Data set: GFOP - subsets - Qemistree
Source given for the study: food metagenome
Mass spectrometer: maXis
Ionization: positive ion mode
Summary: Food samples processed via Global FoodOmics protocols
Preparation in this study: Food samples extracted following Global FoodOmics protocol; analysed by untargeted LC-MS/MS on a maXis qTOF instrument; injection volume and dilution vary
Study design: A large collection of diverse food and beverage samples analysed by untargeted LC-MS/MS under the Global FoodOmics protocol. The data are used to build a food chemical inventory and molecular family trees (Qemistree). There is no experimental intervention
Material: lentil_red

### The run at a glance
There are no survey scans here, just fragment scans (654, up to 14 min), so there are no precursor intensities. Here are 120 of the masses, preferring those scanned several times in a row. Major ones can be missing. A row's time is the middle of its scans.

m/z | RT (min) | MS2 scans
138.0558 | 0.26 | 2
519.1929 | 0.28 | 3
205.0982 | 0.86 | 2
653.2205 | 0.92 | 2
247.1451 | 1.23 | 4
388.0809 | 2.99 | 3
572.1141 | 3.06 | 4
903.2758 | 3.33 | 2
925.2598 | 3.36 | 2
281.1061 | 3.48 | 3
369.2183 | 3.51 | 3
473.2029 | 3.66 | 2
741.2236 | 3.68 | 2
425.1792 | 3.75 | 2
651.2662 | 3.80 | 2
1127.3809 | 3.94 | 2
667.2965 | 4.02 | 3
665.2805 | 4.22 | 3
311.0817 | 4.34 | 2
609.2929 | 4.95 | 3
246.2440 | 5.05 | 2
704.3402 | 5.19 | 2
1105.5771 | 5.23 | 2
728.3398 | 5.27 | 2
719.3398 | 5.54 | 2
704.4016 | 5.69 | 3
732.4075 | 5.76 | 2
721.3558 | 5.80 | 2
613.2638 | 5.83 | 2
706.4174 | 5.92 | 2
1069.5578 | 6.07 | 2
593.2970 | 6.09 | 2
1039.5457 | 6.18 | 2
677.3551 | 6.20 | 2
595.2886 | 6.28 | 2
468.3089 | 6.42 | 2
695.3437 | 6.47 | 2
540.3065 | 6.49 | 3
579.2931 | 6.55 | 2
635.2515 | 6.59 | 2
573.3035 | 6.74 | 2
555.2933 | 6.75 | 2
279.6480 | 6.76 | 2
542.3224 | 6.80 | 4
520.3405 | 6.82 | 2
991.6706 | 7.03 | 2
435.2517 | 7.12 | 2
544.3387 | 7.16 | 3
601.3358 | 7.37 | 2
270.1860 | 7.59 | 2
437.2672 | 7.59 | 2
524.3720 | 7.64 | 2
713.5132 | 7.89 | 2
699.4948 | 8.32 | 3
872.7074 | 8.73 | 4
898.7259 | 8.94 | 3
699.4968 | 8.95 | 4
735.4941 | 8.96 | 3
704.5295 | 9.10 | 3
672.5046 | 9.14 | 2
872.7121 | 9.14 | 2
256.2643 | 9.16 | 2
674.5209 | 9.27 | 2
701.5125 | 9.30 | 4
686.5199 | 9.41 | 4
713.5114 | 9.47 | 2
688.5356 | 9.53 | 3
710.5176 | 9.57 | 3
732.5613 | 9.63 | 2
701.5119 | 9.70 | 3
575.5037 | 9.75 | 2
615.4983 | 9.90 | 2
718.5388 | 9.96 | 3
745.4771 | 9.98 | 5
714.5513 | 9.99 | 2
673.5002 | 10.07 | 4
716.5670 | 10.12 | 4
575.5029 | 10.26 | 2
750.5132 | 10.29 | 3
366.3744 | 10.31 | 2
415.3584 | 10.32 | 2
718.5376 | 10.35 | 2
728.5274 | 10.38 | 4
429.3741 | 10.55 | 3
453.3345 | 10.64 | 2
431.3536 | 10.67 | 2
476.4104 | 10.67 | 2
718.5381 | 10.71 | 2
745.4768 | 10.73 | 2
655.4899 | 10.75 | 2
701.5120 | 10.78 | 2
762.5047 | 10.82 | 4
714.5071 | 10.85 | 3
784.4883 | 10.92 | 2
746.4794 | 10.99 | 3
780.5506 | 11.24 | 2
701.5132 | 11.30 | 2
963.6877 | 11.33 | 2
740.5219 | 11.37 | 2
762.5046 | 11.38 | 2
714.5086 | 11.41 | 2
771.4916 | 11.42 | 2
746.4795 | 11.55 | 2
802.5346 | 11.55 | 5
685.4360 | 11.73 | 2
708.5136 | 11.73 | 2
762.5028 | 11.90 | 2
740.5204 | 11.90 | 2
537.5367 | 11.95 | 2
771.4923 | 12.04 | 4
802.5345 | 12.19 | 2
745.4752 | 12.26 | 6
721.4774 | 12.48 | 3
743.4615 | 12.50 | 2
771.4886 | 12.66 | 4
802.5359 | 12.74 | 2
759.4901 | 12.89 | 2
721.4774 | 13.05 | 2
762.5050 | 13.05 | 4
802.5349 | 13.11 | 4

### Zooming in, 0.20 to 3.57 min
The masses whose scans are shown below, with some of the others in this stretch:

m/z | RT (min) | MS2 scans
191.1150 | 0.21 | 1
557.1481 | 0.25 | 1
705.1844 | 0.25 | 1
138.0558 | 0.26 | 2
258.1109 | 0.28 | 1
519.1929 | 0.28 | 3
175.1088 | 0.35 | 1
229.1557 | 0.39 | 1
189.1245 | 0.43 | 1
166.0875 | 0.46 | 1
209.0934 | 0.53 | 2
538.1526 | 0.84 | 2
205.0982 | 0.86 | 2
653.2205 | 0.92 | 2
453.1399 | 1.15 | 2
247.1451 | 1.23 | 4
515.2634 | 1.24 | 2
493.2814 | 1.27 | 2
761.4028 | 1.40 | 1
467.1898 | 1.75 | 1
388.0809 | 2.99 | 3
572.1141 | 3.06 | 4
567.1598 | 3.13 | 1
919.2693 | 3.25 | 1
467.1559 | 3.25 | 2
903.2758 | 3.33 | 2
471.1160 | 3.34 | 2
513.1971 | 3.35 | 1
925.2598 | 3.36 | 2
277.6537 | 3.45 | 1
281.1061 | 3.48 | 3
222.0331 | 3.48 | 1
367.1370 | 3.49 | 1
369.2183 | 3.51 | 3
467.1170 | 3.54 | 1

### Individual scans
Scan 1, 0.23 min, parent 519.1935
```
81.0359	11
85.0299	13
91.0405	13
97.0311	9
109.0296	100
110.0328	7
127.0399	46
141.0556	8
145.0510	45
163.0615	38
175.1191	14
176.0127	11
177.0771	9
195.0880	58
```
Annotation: Composition C19H35O16+; not identified further. Likely class: Organooxygen compounds.
Peaks:
85.0299 C4H5O2+
91.0405 C3H7O3+
109.0296 C6H5O2+
127.0399 C6H7O3+
141.0556 C7H9O3+
145.0510 C6H9O4+
163.0615 C6H11O5+
177.0771 C7H13O5+
195.0880 C7H15O6+

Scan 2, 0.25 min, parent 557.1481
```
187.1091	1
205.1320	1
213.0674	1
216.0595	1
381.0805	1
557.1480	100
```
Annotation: Likely formula C19H34O16 ([M+K]+, ion C19H34KO16+). This ion alone may not settle the call.
Peaks:
381.0805 C12H22KO11+
557.1480 C19H34KO16+ (precursor)

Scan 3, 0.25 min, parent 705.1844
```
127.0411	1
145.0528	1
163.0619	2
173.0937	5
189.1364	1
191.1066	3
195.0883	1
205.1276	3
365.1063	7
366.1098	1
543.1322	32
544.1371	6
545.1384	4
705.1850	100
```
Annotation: Tentative composition C27H38NaO20+.
Peaks:
163.0619 C6H11O5+
173.0937 C10H14NaO+
195.0883 C7H15O6+
543.1322 C21H28NaO15+
705.1850 C27H38NaO20+ (precursor)

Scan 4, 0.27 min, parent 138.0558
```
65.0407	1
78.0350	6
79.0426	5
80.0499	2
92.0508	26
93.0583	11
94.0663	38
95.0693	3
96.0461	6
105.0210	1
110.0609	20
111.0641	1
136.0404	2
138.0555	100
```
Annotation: Composition C7H8NO2+; not identified further.
Peaks:
78.0350 C5H4N+
79.0426 C5H5N+•
92.0508 C6H6N+
93.0583 C6H7N+•
94.0663 C6H8N+
96.0461 C5H6NO+
110.0609 C6H8NO+
138.0555 C7H8NO2+ (precursor)

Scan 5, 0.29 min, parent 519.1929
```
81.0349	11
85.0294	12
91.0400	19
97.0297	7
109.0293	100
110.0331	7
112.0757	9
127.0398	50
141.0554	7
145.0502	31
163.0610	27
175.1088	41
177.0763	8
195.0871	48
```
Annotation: Appears at about the same time as scan 2, and together they fit one molecule, C19H34O16, as [M+K]+ there and [M+H]+ here. That would make the ion C19H35O16+.
Peaks:
81.0349 C5H5O+
85.0294 C4H5O2+
91.0400 C3H7O3+
97.0297 C5H5O2+
109.0293 C6H5O2+
127.0398 C6H7O3+
141.0554 C7H9O3+
145.0502 C6H9O4+
163.0610 C6H11O5+
177.0763 C7H13O5+
195.0871 C7H15O6+

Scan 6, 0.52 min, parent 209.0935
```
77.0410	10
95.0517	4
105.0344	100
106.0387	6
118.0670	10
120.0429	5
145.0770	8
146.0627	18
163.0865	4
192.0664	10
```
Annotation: Likely formula C10H12N2O3 ([M+H]+, ion C10H13N2O3+).
Peaks:
105.0344 C7H5O+
118.0670 C8H8N+
145.0770 C9H9N2+
192.0664 C10H10NO3+
Structure candidates for C10H12N2O3 [M+H]+, most likely first:
3-amino-2-benzamidopropanoic acid, NCC(NC(=O)c1ccccc1)C(=O)O, p=0.22
3-(Benzoylamino)-Alanine, NC(CNC(=O)c1ccccc1)C(=O)O, p=0.05
none of these, p=0.73

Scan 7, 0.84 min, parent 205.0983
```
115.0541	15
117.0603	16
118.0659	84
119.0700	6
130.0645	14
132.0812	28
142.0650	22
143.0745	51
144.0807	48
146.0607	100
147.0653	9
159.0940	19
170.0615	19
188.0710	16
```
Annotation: Putatively Tryptophan (C11H12N2O2, [M+H]+): NC(Cc1c[nH]c2ccccc12)C(=O)O.
Peaks:
115.0541 C9H7+
118.0659 C8H8N+ (piece *c1c[nH]c2ccccc12)
132.0812 C9H10N+ (piece *Cc1c[nH]c2ccccc12)
143.0745 C10H9N+•
144.0807 C10H10N+
146.0607 C9H8NO+
170.0615 C11H8NO+
188.0710 C11H10NO2+

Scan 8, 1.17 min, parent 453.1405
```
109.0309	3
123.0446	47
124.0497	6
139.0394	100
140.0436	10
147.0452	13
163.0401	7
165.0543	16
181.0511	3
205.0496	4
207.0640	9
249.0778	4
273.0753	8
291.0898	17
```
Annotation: Tentatively Catechin 7-O-glucopyranoside, OCC1OC(Oc2cc(O)c3c(c2)OC(c2ccc(O)c(O)c2)C(O)C3)C(O)C(O)C1O or a related isomer (C21H24O11, [M+H]+). Likely class: Flavonoids.
Peaks:
123.0446 C7H7O2+
139.0394 C7H7O3+
147.0452 C9H7O2+
163.0401 C9H7O3+
291.0898 C15H15O6+
Structure candidates for C21H24O11 [M+H]+, most likely first:
Catechin 7-O-glucopyranoside, OCC1OC(Oc2cc(O)c3c(c2)OC(c2ccc(O)c(O)c2)C(O)C3)C(O)C(O)C1O, p=0.31
Catechin-5-O-glucoside, OCC1OC(Oc2cc(O)cc3c2CC(O)C(c2ccc(O)c(O)c2)O3)C(O)C(O)C1O, p=0.17
Catechin 4'-O-glucopyranoside, OCC1OC(Oc2ccc(C3Oc4cc(O)cc(O)c4CC3O)cc2O)C(O)C(O)C1O, p=0.07
Catechin 3'-glucoside, OCC1OC(Oc2cc(C3Oc4cc(O)cc(O)c4CC3O)ccc2O)C(O)C(O)C1O, p=0.05
none of these, p=0.40

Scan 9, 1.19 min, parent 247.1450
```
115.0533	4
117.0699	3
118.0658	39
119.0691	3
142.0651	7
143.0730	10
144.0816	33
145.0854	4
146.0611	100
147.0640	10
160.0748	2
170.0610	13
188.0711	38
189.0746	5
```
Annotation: Composition C14H19N2O2+; not identified further. Likely class: Carboxylic acids and derivatives.
Peaks:
118.0658 C8H8N+
142.0651 C10H8N+
144.0816 C10H10N+
146.0611 C9H8NO+
170.0610 C11H8NO+
188.0711 C11H10NO2+

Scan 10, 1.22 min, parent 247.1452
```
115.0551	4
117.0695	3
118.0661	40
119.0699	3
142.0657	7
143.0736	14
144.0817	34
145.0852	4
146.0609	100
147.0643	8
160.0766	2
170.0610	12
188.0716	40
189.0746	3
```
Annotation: Composition C14H19N2O2+; not identified further. Likely class: Carboxylic acids and derivatives.
Peaks:
118.0661 C8H8N+
142.0657 C10H8N+
143.0736 C10H9N+•
144.0817 C10H10N+
146.0609 C9H8NO+
170.0610 C11H8NO+
188.0716 C11H10NO2+

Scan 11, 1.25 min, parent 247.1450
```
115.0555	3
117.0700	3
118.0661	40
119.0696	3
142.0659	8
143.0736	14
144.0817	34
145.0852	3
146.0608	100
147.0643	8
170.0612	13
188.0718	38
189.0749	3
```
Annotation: Composition C14H19N2O2+; not identified further.
Peaks:
118.0661 C8H8N+
142.0659 C10H8N+
143.0736 C10H9N+•
144.0817 C10H10N+
146.0608 C9H8NO+
170.0612 C11H8NO+
188.0718 C11H10NO2+

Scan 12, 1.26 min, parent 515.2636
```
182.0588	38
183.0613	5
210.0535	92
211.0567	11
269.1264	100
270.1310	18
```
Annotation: Tentative composition C28H36N4NaO4+.
Peaks:
182.0588 C10H9NNaO+

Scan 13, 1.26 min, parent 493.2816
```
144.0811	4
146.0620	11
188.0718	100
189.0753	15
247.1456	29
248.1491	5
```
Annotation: Composition C28H37N4O4+; not identified further.
Peaks:
146.0620 C9H8NO+
188.0718 C11H10NO2+
247.1456 C14H19N2O2+

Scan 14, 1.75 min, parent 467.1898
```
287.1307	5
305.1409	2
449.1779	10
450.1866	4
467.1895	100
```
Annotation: Composition C21H32NaO10+; not identified further. This scan alone may not settle the call.

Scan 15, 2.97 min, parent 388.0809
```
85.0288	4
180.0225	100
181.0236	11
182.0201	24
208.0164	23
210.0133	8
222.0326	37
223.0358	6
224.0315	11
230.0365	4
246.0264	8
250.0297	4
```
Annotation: Likely formula C16H18ClNO8 ([M+H]+, ion C16H19ClNO8+).
Peaks:
85.0288 C4H5O2+
180.0225 C9H7ClNO+
208.0164 C10H7ClNO2+
222.0326 C11H9ClNO2+
224.0315 C10H8O6+•
246.0264 C8H8NO8+
250.0297 C12H9ClNO3+

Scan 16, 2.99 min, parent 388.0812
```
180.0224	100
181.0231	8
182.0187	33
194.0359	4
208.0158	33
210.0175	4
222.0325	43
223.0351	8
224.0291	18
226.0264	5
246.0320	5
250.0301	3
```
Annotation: Likely formula C16H18ClNO8 ([M+H]+, ion C16H19ClNO8+).
Peaks:
180.0224 C9H7ClNO+
222.0325 C11H9ClNO2+
224.0291 C14H7ClN+
246.0320 C13H9ClNO2+

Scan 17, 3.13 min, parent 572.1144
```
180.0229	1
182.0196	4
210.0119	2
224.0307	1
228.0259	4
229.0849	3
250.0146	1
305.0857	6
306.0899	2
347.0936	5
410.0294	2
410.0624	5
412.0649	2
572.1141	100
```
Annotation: Neutral losses: C6H10O5 to 410.0624. Ranked ion formulas (unconfirmed): C18H27N3O16P+, score 0.22.

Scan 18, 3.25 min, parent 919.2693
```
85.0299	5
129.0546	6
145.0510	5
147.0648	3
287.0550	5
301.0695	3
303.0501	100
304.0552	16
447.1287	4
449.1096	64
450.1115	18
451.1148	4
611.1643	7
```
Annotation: Tentatively CC1OC(OCC2OC(OC3C(Oc4c(-c5ccc(O)c(O)c5)oc5cc(OC6OC(C)C(O)C(O)C6O)cc(O)c5c4=O)OC(CO)C(O)C3O)C(O)C(O)C2O)C(O)C(O)C1O or a related isomer (C39H50O25, [M+H]+). Likely class: Flavonoids.
Peaks:
85.0299 C4H5O2+
129.0546 C6H9O3+
145.0510 C6H9O4+
287.0550 C15H11O6+
303.0501 C15H11O7+
449.1096 C21H21O11+
611.1643 C27H31O16+
Structure candidates for C39H50O25 [M+H]+, most likely first:
CC1OC(OCC2OC(OC3C(Oc4c(-c5ccc(O)c(O)c5)oc5cc(OC6OC(C)C(O)C(O)C6O)cc(O)c5c4=O)OC(CO)C(O)C3O)C(O)C(O)C2O)C(O)C(O)C1O, p=0.14
CC1OC(OCC2OC(Oc3c(-c4ccc(O)c(O)c4)oc4cc(OC5OC(C)C(O)C(O)C5O)cc(O)c4c3=O)C(OC3OC(CO)C(O)C(O)C3O)C(O)C2O)C(O)C(O)C1O, p=0.05
Quercetin 3-(glucosyl-(1->4)-rhamnoside) 7-rutinoside, CC1OC(OCC2OC(Oc3cc(O)c4c(=O)c(OC5OC(C)C(OC6OC(CO)C(O)C(O)C6O)C(O)C5O)c(-c5ccc(O)c(O)c5)oc4c3)C(O)C(O)C2O)C(O)C(O)C1O, p=0.05
CC1OC(Oc2cc(O)c3c(=O)c(OC4OC(COC5OC(C)C(O)C(OC6OC(CO)C(O)C(O)C6O)C5O)C(O)C(O)C4O)c(-c4ccc(O)c(O)c4)oc3c2)C(O)C(O)C1O (in silico), p=0.05
CC1OC(Oc2cc(O)c3c(=O)c(OC4OC(COC5OC(CO)C(O)C(O)C5O)C(O)C(O)C4OC4OC(C)C(O)C(O)C4O)c(-c4ccc(O)c(O)c4)oc3c2)C(O)C(O)C1O (in silico), p=0.05
none of these, p=0.66

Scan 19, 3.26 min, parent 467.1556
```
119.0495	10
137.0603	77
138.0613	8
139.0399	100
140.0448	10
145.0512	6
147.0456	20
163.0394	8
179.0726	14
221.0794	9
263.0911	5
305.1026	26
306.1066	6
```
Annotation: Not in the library, but it fragments like Catechin 3-O-glucose (OCC1OC(OC2Cc3c(O)cc(O)cc3OC2c2ccc(O)c(O)c2)C(O)C(O)C1O) offset by +14.0157 = +CH2. Likely C22H26O11, observed as [M+H]+. Probably one more CH2 (methylated form or homolog); the site is not known. Treat the relationship as a lead only.
Peaks:
119.0495 C8H7O+
137.0603 C8H9O2+
139.0399 C7H7O3+
145.0512 C6H9O4+
147.0456 C9H7O2+
163.0394 C9H7O3+
179.0726 C10H11O3+
305.1026 C16H17O6+

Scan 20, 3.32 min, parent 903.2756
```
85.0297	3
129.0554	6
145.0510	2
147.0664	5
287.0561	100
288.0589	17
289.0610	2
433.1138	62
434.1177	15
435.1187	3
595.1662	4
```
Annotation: Likely formula C39H50O24 ([M+H]+, ion C39H51O24+).
Peaks:
129.0554 C6H9O3+
147.0664 C6H11O4+
287.0561 C15H11O6+
433.1138 C21H21O10+
595.1662 C27H31O15+
Structure candidates for C39H50O24 [M+H]+, most likely first:
CC1OC(Oc2c(-c3ccc(O)cc3)oc3cc(OC4OC(C)C(O)C(O)C4OC4OC(CO)C(O)C(O)C4OC4OC(CO)C(O)C(O)C4O)cc(O)c3c2=O)C(O)C(O)C1O, p=0.13
CC1OC(OCC2OC(OC3C(Oc4c(-c5ccc(O)cc5)oc5cc(OC6OC(C)C(O)C(O)C6O)cc(O)c5c4=O)OC(CO)C(O)C3O)C(O)C(O)C2O)C(O)C(O)C1O, p=0.08
CC1OC(OC2C(O)C(C)OC(Oc3cc(O)c4c(=O)c(OC5OC(COC6OC(CO)C(O)C(O)C6O)C(O)C(O)C5O)c(-c5ccc(O)cc5)oc4c3)C2O)C(O)C(O)C1O, p=0.07
CC1OC(Oc2cc(O)c3c(=O)c(OC4OC(C)C(OC5OC(CO)C(O)C(O)C5O)C(O)C4O)c(-c4ccc(O)cc4)oc3c2)C(O)C(O)C1OC1OC(CO)C(O)C(O)C1O, p=0.04
none of these, p=0.68

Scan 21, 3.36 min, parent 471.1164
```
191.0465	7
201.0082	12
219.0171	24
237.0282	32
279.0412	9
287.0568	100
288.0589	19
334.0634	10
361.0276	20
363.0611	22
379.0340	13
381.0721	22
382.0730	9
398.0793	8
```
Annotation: Likely iron adduct ion: FeC16H31O12+.

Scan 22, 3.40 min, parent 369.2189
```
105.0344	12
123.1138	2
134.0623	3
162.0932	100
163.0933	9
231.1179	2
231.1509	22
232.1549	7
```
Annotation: Likely formula C22H28N2O3 ([M+H]+, ion C22H29N2O3+).
Peaks:
105.0344 C7H5O+
162.0932 C10H12NO+
231.1509 C14H19N2O+

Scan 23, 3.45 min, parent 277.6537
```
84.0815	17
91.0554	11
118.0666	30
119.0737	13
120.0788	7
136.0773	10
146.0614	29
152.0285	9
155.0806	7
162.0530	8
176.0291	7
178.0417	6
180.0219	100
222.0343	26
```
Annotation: Not annotated.

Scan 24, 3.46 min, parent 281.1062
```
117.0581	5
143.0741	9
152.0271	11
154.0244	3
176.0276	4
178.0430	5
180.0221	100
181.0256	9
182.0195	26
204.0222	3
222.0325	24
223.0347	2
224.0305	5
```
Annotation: Composition C14H18ClN2O2+; not identified further.
Peaks:
152.0271 C8H7ClN+
178.0430 C10H9ClN+
180.0221 C9H7ClNO+
222.0325 C11H9ClNO2+

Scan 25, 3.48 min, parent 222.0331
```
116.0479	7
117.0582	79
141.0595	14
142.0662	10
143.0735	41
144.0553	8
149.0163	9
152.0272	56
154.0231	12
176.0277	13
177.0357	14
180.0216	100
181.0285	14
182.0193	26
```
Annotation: Likely formula C11H8ClNO2 ([M+H]+, ion C11H9ClNO2+).
Peaks:
117.0582 C8H7N+•
142.0662 C10H8N+
143.0735 C10H9N+•
149.0163 C9H6Cl+
152.0272 C8H7ClN+
176.0277 C10H7ClN+
177.0357 C10H8ClN+•
180.0216 C9H7ClNO+

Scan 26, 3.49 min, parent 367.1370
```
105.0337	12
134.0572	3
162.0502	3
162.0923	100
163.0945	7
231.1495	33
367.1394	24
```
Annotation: Tentative composition C16H24NaO8+. This ion alone may not settle the call. Much of the strong signal is not assigned to this ion.

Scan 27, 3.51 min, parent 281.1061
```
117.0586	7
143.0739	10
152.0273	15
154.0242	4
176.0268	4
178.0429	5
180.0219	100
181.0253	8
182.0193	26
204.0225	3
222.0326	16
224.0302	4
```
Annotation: Composition C14H18ClN2O2+; not identified further.
Peaks:
143.0739 C10H9N+•
152.0273 C8H7ClN+
176.0268 C10H7ClN+
178.0429 C10H9ClN+
180.0219 C9H7ClNO+
222.0326 C11H9ClNO2+

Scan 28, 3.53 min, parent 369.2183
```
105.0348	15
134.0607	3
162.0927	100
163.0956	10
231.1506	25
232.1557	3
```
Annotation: Likely formula C22H28N2O3 ([M+H]+, ion C22H29N2O3+).
Peaks:
105.0348 C7H5O+
162.0927 C10H12NO+
231.1506 C14H19N2O+

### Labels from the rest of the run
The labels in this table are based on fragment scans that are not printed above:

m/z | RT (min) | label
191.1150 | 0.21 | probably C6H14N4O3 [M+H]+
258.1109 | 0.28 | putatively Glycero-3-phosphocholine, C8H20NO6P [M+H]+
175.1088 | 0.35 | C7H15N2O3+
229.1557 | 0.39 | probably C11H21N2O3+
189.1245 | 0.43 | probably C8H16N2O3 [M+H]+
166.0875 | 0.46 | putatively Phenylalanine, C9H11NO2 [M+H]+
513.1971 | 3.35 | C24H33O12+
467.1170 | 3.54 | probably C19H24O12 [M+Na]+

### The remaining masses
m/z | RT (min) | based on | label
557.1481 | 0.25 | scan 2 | probably C19H34O16 [M+K]+
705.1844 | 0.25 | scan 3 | tentatively C27H38NaO20+
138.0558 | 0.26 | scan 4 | C7H8NO2+
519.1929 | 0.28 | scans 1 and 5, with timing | probably [M+H]+ of the molecule that gives 557.1481 (C19H34O16)
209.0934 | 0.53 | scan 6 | probably C10H12N2O3 [M+H]+
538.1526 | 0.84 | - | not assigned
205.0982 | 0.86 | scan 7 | putatively Tryptophan, C11H12N2O2 [M+H]+
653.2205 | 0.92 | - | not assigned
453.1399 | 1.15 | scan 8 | tentatively Catechin 7-O-glucopyranoside or an isomer, C21H24O11 [M+H]+
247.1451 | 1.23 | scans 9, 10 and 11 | C14H19N2O2+
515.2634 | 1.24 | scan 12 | tentatively C28H36N4NaO4+
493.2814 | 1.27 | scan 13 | C28H37N4O4+
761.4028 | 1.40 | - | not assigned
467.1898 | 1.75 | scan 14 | probably C21H32NaO10+
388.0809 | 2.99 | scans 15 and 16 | probably C16H18ClNO8 [M+H]+
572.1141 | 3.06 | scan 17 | not assigned
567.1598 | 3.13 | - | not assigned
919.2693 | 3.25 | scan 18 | tentatively CC1OC(OCC2OC(OC3C(Oc4c(-c5ccc(O)c(O)c5)oc5cc(OC6OC(C)C(O)C(O)C6O)cc(O)c5c4=O)OC(CO)C(O)C3O)C(O)C(O)C2O)C(O)C(O)C1O or an isomer, C39H50O25 [M+H]+
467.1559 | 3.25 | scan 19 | probably C22H26O11 [M+H]+
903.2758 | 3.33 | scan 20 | probably C39H50O24 [M+H]+
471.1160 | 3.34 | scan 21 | probably an iron adduct ion
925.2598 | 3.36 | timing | probably [M+Na]+ of the molecule that gives 903.2758 (C39H50O24)
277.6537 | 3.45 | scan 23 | not assigned
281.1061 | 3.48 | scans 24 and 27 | C14H18ClN2O2+
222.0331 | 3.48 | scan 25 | probably C11H8ClNO2 [M+H]+
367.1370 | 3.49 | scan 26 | tentatively C16H24NaO8+ (the spectrum may be mixed)
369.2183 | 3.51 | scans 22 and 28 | probably C22H28N2O3 [M+H]+

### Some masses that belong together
- At 0.25 min, 2 masses probably come from one molecule, C19H34O16: 557.1481 [M+K]+ and 519.1929 [M+H]+.
- At 3.33 min, 2 masses probably come from one molecule, C39H50O24: 903.2758 [M+H]+ and 925.2598 [M+Na]+.